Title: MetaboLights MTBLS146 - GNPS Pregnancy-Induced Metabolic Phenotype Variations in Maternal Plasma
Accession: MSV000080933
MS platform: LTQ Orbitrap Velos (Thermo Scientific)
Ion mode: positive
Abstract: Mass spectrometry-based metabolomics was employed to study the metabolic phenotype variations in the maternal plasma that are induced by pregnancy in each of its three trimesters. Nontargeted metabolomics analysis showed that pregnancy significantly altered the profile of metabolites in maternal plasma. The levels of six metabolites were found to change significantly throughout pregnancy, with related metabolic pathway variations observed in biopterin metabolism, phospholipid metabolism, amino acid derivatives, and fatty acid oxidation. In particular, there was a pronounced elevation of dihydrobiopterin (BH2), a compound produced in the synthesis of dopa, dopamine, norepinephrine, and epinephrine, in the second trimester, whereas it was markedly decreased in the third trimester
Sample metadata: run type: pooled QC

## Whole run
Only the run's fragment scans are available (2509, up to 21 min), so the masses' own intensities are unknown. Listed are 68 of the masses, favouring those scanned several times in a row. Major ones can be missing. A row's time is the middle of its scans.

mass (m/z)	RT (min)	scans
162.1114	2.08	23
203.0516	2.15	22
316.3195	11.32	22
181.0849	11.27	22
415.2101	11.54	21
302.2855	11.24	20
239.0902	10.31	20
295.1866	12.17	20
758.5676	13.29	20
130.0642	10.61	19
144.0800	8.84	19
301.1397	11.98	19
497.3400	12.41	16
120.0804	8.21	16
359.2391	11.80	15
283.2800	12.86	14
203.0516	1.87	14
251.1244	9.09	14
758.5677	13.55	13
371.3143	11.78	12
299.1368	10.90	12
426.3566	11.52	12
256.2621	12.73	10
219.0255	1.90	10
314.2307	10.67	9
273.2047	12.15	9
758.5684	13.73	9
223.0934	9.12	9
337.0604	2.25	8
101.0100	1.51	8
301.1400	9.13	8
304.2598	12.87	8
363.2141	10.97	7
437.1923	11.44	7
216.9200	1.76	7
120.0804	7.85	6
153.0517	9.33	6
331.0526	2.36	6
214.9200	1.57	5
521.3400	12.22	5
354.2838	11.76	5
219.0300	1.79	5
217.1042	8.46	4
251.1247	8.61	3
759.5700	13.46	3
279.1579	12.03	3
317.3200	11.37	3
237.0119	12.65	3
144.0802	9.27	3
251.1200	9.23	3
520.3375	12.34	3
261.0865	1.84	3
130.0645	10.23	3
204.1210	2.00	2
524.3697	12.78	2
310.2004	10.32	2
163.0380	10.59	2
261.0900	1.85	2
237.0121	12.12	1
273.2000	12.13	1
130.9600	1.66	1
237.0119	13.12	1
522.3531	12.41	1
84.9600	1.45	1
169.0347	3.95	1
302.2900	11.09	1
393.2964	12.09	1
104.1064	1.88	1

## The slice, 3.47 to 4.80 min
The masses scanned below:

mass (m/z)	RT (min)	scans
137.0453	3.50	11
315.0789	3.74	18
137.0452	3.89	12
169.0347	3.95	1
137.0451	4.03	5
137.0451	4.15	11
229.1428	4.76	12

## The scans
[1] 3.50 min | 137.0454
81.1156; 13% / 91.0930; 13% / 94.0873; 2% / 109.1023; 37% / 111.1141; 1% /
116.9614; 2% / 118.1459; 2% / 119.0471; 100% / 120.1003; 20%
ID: Tentative composition C5H5N4O+. This scan alone may not settle the call. Much of the strong signal is not assigned to this ion.

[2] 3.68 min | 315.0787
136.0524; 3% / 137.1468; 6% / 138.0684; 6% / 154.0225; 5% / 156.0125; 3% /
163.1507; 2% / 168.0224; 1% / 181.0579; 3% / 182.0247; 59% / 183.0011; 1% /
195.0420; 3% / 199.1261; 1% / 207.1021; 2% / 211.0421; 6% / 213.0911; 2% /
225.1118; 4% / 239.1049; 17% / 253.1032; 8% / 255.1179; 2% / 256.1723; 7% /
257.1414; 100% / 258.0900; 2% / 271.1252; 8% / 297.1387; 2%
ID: Tentative composition C10H16N2NaO8+. This scan alone may not settle the call. Much of the strong signal is not assigned to this ion.

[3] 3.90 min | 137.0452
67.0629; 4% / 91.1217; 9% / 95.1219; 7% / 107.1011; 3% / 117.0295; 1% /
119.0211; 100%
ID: Tentative composition C4H9O5+. This scan alone may not settle the call. Much of the strong signal is not assigned to this ion.

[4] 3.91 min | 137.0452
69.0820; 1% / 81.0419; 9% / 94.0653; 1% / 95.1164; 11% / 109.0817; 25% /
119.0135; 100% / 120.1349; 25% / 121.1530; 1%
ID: Tentative composition C5H5N4O+. This scan alone may not settle the call. Much of the strong signal is not assigned to this ion.

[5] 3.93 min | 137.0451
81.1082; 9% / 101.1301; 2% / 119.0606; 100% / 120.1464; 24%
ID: Tentative composition C5H5N4O+. This scan alone may not settle the call. Much of the strong signal is not assigned to this ion.

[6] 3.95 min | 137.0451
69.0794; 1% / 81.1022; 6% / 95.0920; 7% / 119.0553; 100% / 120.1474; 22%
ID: Tentative composition C5H5N4O+. This scan alone may not settle the call. Much of the strong signal is not assigned to this ion.

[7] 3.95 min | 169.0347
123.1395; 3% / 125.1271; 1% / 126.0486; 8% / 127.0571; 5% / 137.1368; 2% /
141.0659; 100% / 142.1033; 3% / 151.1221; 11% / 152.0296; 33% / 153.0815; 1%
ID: Composition C5H5N4O3+; not identified further. This scan alone may not settle the call. Much of the strong signal is not assigned to this ion.

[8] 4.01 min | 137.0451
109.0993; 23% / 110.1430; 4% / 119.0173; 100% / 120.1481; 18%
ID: Tentative composition C4H9O5+. This scan alone may not settle the call. Much of the strong signal is not assigned to this ion.

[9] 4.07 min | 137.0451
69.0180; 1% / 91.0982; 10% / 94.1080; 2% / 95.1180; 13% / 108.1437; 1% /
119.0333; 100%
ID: Tentative composition C4H9O5+. This scan alone may not settle the call. (p = 0.70).
Peak assignments: 119.0333 = C4H7O4+ loss of H2O

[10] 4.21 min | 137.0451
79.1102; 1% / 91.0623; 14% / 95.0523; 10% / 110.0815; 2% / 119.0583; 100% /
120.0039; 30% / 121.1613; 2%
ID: Tentative composition C4H9O5+. This scan alone may not settle the call. Much of the strong signal is not assigned to this ion.

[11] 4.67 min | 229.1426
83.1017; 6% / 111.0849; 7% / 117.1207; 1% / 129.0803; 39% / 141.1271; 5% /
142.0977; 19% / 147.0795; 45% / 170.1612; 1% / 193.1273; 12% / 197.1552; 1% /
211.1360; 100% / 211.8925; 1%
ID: Tentative composition C12H21O4+. This scan alone may not settle the call. Much of the strong signal is not assigned to this ion.

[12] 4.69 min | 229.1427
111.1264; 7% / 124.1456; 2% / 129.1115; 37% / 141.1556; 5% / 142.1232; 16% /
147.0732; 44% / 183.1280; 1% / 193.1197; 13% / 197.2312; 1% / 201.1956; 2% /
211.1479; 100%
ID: Tentative composition C12H21O4+. This scan alone may not settle the call. Much of the strong signal is not assigned to this ion.

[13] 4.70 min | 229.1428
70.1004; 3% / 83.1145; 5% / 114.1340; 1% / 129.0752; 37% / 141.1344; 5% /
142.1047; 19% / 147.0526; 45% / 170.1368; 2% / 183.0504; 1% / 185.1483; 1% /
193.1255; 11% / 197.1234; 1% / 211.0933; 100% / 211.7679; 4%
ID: Composition C12H21O4+; not identified further. This scan alone may not settle the call. Much of the strong signal is not assigned to this ion.

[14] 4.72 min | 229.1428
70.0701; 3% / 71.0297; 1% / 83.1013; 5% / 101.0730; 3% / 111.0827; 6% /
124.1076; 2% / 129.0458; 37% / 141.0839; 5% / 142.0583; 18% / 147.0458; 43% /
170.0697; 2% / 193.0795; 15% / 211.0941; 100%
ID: Tentative composition C12H21O4+. This scan alone may not settle the call. Much of the strong signal is not assigned to this ion.

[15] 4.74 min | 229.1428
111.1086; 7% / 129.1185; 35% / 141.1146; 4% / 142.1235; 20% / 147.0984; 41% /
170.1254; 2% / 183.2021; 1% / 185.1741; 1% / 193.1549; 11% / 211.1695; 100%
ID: Composition C12H21O4+; not identified further. This scan alone may not settle the call. Much of the strong signal is not assigned to this ion.

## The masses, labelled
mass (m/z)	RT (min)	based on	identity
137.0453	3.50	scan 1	tentatively C5H5N4O+ (the spectrum may be mixed)
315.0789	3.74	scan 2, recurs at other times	tentatively C10H16N2NaO8+ (the spectrum may be mixed) (perhaps background, or a peak's tail)
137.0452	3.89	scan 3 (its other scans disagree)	tentatively C4H9O5+ (the spectrum may be mixed)
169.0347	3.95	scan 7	probably C5H5N4O3+ (the spectrum may be mixed)
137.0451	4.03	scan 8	tentatively C4H9O5+ (the spectrum may be mixed)
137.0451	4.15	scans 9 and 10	tentatively C4H9O5+
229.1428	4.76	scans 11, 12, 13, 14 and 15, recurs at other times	tentatively C12H21O4+ (the spectrum may be mixed) (perhaps background, or a peak's tail)